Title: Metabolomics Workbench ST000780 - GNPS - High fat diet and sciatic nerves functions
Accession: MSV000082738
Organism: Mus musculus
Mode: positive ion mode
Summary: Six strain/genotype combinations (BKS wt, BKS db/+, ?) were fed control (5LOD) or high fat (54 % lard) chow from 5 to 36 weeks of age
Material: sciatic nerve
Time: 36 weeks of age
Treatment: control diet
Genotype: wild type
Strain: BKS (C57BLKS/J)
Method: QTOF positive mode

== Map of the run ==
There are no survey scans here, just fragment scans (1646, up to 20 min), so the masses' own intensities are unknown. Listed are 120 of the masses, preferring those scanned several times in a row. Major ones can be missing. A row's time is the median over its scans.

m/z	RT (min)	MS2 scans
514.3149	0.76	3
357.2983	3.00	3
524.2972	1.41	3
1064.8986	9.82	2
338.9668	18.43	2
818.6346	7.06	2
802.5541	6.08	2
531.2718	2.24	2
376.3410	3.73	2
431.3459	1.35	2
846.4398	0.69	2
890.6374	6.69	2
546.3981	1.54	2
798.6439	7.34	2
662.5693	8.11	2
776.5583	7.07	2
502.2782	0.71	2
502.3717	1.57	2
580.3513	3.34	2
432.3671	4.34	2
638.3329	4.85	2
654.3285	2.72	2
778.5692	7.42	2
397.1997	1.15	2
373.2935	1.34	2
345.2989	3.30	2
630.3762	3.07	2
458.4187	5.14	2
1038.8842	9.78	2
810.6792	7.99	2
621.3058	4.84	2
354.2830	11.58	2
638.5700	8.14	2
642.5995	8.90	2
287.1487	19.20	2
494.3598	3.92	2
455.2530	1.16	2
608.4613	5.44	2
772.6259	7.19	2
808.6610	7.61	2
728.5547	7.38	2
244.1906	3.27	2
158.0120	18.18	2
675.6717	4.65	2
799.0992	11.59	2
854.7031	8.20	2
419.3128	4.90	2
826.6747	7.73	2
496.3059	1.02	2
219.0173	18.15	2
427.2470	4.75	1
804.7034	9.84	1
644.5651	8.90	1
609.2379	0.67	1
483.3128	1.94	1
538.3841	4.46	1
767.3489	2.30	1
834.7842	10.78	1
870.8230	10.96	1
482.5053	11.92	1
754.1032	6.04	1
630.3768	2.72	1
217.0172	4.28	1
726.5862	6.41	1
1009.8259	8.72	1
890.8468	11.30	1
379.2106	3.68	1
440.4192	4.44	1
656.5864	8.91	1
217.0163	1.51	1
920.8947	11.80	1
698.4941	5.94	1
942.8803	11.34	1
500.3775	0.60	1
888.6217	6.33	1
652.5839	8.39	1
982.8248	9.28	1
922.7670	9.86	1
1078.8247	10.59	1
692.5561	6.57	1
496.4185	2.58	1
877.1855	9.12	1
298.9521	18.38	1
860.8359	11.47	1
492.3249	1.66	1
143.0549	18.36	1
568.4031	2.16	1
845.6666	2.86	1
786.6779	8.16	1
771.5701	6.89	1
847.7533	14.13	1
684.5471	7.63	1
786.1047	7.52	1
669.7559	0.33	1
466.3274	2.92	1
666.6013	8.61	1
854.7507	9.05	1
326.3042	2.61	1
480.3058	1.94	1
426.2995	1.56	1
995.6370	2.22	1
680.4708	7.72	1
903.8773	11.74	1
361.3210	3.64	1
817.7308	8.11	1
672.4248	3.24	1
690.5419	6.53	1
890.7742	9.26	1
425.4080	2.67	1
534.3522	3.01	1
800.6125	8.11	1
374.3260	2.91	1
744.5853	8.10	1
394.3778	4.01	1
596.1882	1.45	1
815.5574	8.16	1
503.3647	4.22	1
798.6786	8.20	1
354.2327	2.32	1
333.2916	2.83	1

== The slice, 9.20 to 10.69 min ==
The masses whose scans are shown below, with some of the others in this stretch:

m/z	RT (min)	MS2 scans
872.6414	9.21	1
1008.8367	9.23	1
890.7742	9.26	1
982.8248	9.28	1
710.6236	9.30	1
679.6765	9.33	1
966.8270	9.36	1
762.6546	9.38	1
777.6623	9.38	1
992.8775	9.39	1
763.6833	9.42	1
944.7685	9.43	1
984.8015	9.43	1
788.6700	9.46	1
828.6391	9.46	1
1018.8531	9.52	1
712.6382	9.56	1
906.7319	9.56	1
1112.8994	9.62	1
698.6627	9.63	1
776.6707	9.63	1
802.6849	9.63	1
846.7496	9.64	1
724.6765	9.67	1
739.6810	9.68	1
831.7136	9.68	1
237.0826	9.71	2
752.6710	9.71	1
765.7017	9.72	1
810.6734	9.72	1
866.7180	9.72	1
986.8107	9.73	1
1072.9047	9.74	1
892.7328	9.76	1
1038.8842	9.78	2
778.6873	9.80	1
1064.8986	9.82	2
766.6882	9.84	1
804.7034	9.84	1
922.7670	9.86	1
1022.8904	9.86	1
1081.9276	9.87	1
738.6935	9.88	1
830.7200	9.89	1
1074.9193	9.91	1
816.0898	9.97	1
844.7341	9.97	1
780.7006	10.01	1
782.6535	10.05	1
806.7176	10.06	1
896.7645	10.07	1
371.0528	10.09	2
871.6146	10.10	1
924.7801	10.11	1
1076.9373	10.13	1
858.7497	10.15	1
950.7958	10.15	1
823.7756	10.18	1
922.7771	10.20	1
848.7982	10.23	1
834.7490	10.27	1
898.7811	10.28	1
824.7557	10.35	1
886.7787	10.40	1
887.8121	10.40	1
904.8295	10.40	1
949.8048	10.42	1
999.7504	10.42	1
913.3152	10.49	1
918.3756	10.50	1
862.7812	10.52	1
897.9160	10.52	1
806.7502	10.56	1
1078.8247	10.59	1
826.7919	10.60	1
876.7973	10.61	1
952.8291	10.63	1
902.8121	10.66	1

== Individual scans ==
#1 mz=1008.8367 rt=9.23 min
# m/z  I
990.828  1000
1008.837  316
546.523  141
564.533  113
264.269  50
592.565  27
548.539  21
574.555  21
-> Ion C60H114NO10+, likely [M+H]+ of C60H113NO10; structure open. (p = 0.98). Likely class: Sphingolipids.
Ranked candidates for C60H113NO10 [M+H]+: 50% CCCCCCC=CCCCCCCCCCC(=O)OC1C(OCC(NC(=O)C(O)CCCCCCCCCCCCCCCC)C(O)C=CCCCCCCCCCCCCC)OC(CO)C(O)C1O; 50% not listed

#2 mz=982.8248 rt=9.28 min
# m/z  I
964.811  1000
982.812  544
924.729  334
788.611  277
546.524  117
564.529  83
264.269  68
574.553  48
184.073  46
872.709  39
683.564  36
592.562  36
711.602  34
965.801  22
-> Ion C58H112NO10+, likely [M+H]+ of C58H111NO10; structure open. A better scan would help confirm this. (p = 0.81).
Ranked candidates for C58H111NO10 [M+H]+: 17% CCCCCCCCCCCCCC=CC(O)C(COC1OC(CO)C(O)C(O)C1OC(=O)CCCCCCCCCCCCCCC)NC(=O)C(O)CCCCCCCCCCCCCCCC; 83% not listed

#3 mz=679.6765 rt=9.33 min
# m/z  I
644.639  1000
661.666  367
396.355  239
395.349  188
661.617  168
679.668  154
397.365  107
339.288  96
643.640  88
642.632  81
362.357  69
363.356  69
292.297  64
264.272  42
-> Reads as inorganic or metal-containing ion. (p = 0.80)

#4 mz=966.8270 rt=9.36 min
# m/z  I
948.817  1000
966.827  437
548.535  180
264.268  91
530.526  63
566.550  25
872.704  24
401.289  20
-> Ion C58H112NO9+, likely [M+H]+ of C58H111NO9; structure open. (p = 0.97).
Ranked candidates for C58H111NO9 [M+H]+: 17% CCCCCCCCCCCCCC=CC(O)C(COC1OC(CO)C(O)C(O)C1OC(=O)CCCCCCCCCCCCCCC)NC(=O)CCCCCCCCCCCCCCCCC (in silico); 3% CCCCCCCCCCCCCC=CC(O)C(COC1OC(COC(=O)CCCCCCCCCCCCCCC)C(O)C(O)C1O)NC(=O)CCCCCCCCCCCCCCCCC (in silico); 80% not listed

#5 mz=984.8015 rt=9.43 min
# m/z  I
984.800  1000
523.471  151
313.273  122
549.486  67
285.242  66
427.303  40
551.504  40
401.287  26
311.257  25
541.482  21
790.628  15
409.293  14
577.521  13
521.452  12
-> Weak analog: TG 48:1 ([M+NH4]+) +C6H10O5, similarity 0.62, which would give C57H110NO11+.

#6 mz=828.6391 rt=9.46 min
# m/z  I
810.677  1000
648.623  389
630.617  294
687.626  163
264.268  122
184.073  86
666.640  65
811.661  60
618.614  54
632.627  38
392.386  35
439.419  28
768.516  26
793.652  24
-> Mass differences fit C2H8NO4P to 687.626. Ion formula C47H91NO8P+; adduct and structure open.

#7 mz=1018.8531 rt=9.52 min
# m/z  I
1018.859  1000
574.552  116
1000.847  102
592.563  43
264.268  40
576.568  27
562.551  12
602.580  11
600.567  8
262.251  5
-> Mass differences fit H2O to 1000.847. Ion C62H116NO9+, likely [M+H]+ of C62H115NO9; structure open. (p = 0.85).
Ranked candidates for C62H115NO9 [M+H]+: 16% CCCCCCC=CCCCCCCCCCC(=O)OC1C(OCC(NC(=O)CCCCCCCCCC=CCCCCCCCC)C(O)C=CCCCCCCCCCCCCC)OC(CO)C(O)C1O (in silico); 4% CCCCCCCCC=CCCCCCCCCCC(=O)NC(COC1OC(COC(=O)CCCCCCCC=CCCCCCCCC)C(O)C(O)C1O)C(O)C=CCCCCCCCCCCCCC (in silico); 80% not listed

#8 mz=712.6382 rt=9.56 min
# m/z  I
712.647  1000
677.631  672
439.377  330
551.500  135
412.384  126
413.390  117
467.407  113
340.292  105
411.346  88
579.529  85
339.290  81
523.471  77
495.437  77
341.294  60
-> Ion formula C43H86NO6+; adduct and structure open. (p = 0.98)

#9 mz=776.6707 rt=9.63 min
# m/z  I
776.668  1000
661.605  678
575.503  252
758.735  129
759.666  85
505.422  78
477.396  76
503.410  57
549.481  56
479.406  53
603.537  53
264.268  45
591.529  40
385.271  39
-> Formula only (level 4): ion C48H90NO6+; adduct uncertain.

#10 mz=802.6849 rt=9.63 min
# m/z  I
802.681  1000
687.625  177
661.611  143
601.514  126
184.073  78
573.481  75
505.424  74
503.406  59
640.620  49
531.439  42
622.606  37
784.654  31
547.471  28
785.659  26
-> Precursor ion composition C50H92NO6+; no structure assigned.

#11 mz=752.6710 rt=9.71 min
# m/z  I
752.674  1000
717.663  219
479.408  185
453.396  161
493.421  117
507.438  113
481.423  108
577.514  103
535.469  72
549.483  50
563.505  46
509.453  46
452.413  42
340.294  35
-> Ion formula C46H90NO6+; adduct and structure open. (p = 0.98) Likely class: Glycerolipids.

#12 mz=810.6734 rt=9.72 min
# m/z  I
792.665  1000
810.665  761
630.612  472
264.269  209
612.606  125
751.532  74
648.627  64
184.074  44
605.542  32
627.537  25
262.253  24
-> Mass differences fit H2O to 792.665, C6H12O6 to 630.612.

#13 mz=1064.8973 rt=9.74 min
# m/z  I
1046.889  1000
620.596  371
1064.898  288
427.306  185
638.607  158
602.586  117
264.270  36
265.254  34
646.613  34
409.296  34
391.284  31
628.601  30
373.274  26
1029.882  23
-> Ion C64H122NO10+, likely [M+H]+ of C64H121NO10; structure open. (p = 0.98). Likely class: Sphingolipids.
Ranked candidates for C64H121NO10 [M+H]+: 29% CCCCCCC=CCCCCCCCCCC(=O)OC1C(OCC(NC(=O)C(O)CCCCCCCCCCCCCCCCCCCC)C(O)C=CCCCCCCCCCCCCC)OC(CO)C(O)C1O; 71% not listed

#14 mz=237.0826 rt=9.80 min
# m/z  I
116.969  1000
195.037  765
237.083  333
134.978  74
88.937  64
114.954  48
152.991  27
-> Reads as inorganic or metal-containing ion. (p = 0.93)

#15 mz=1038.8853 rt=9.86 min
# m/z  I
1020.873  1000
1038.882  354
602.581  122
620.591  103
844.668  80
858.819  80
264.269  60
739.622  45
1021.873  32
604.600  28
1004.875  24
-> Ion C62H120NO10+, likely [M+H]+ of C62H119NO10; structure open. (p = 0.96) Likely class: Sphingolipids.

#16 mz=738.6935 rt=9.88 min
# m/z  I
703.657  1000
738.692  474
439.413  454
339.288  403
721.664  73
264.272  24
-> Fragments are those of a diacylglycerol. Mass fits DG 18:1_25:0, C46H88O5, as [M+NH4]+. Chain lengths come from the fragments; sn-positions and double-bond positions are open.

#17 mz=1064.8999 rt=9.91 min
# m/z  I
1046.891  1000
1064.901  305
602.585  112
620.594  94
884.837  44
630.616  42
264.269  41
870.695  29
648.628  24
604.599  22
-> Ion C64H122NO10+, likely [M+H]+ of C64H121NO10; structure open. (p = 0.97). Likely class: Sphingolipids.
Ranked candidates for C64H121NO10 [M+H]+: 29% CCCCCCC=CCCCCCCCCCC(=O)OC1C(OCC(NC(=O)C(O)CCCCCCCCCCCCCCCCCCCC)C(O)C=CCCCCCCCCCCCCC)OC(CO)C(O)C1O; 71% not listed

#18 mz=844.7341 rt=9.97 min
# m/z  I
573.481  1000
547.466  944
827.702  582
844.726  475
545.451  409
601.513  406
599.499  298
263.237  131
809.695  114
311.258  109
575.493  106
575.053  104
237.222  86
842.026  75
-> Precursor ion composition C53H98NO6+; no structure assigned.

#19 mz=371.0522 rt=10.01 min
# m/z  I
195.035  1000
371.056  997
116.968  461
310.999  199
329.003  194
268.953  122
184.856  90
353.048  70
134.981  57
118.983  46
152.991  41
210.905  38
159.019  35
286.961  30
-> Reads as metal adduct ion. (p = 0.78)

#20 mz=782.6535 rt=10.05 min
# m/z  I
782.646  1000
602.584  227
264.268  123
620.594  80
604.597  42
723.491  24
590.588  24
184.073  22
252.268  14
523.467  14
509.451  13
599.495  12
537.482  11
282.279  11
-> Tentatively the lipid HexCer 40:2;O2 (C46H87NO8, [M+H]+). (p = 0.54)

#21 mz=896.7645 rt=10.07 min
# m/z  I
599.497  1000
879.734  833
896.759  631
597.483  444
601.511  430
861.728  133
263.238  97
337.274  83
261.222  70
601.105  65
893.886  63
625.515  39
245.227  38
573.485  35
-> Level 4: C57H102NO6+.

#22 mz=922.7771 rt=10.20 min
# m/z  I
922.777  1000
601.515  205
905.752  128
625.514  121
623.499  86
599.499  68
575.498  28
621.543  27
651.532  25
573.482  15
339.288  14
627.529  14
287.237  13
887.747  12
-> The ion is best explained as C59H104NO6+.

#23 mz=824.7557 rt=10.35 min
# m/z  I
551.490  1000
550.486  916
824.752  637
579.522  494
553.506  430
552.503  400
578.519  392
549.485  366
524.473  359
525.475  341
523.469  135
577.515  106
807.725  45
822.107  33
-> Tentative composition C51H100NO6+. The selected precursor is its M+2 isotope peak. (p = 0.72)

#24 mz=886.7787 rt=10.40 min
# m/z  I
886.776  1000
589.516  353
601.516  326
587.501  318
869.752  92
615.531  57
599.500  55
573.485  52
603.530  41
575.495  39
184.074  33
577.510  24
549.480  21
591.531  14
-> Precursor ion composition C56H104NO6+; no structure assigned.

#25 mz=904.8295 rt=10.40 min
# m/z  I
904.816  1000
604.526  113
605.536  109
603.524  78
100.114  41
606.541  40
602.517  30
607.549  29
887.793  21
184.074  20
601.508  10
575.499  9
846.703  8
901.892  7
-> Ion formula C57H110NO6+; adduct and structure open. (p = 0.93) Likely class: Glycerolipids. A better scan would help confirm this.

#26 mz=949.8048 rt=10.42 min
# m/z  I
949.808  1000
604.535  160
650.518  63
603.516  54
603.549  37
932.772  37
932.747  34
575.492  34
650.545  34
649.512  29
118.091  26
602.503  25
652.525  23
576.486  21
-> Tentative composition C61H106NO6+. (p = 0.90) Likely class: Glycerolipids. The selected precursor is its M+1 isotope peak.

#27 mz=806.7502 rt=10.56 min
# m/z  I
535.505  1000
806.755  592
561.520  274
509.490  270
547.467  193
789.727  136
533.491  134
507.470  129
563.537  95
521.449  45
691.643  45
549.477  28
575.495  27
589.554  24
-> Mass differences fit NH3 to 789.727. Tentative composition C51H100NO5+.

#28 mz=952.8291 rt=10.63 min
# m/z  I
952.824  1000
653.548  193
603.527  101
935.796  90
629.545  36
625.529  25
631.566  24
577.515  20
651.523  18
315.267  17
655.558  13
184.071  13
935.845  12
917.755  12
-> Precursor ion composition C61H110NO6+; no structure assigned.

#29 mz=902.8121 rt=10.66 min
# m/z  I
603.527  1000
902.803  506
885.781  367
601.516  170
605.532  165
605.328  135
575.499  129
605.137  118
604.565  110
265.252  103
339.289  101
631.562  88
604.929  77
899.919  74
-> Formula only (level 4): ion C57H108NO6+; adduct uncertain.

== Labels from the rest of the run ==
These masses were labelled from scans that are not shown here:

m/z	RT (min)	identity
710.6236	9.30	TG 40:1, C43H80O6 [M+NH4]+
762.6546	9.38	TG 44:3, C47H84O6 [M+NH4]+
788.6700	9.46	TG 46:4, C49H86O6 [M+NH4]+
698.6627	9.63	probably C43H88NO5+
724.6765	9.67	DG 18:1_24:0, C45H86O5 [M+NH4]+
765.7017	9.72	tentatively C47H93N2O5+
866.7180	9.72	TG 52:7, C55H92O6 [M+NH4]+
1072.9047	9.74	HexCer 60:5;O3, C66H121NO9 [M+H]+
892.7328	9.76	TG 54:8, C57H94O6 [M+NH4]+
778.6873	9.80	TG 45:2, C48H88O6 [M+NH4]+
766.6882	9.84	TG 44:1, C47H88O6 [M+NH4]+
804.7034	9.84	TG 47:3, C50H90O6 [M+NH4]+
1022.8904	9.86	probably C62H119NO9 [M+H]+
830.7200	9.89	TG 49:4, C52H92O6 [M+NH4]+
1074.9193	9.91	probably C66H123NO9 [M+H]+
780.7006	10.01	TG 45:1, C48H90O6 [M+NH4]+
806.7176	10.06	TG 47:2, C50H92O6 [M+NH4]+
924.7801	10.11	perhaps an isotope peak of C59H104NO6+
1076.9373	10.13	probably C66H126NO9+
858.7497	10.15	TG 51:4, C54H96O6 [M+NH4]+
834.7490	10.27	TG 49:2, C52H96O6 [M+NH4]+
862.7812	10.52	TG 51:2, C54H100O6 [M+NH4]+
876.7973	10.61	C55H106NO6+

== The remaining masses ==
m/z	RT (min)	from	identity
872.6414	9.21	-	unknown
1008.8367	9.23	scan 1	probably C60H113NO10 [M+H]+
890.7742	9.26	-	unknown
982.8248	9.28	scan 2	probably C58H111NO10 [M+H]+
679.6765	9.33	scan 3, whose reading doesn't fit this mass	unknown
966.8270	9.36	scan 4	probably C58H111NO9 [M+H]+
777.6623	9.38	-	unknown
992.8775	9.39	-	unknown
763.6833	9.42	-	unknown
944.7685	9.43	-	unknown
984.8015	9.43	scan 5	unknown
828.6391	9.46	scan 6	probably C47H91NO8P+
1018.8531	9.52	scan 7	probably C62H115NO9 [M+H]+
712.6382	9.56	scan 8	C43H86NO6+
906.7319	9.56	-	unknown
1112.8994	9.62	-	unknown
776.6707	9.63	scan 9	C48H90NO6+
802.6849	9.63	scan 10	C50H92NO6+
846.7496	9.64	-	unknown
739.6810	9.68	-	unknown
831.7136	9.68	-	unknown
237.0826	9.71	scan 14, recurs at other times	probably an inorganic or metal-containing ion (perhaps background, or a peak's tail)
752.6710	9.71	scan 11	C46H90NO6+
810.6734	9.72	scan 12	unknown
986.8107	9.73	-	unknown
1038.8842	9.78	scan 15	probably C62H119NO10 [M+H]+
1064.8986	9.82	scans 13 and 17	probably C64H121NO10 [M+H]+
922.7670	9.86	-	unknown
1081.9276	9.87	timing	probably [M+NH4]+ of the molecule that gives 1064.8986 (C64H121NO10)
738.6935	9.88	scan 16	DG 18:1_25:0, C46H88O5 [M+NH4]+
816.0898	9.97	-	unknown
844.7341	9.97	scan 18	C53H98NO6+
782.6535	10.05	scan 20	tentatively HexCer 40:2;O2, C46H87NO8 [M+H]+
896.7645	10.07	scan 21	C57H102NO6+
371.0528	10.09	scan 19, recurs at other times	probably a metal adduct ion (perhaps background, or a peak's tail)
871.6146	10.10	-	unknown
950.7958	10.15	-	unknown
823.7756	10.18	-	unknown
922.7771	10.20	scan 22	C59H104NO6+
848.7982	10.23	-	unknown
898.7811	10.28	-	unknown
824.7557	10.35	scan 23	perhaps an isotope peak of C51H100NO6+
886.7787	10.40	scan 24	C56H104NO6+
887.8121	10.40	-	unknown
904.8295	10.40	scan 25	probably C57H110NO6+
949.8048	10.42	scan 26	perhaps an isotope peak of C61H106NO6+
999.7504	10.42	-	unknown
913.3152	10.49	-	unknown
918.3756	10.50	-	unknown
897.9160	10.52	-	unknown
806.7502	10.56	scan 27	tentatively C51H100NO5+
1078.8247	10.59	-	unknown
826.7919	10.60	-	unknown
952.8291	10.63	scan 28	C61H110NO6+
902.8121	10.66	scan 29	C57H108NO6+

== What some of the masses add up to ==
- At 9.82 min, 2 masses probably come from one molecule, C64H121NO10: 1064.8986 [M+H]+ and 1081.9276 [M+NH4]+.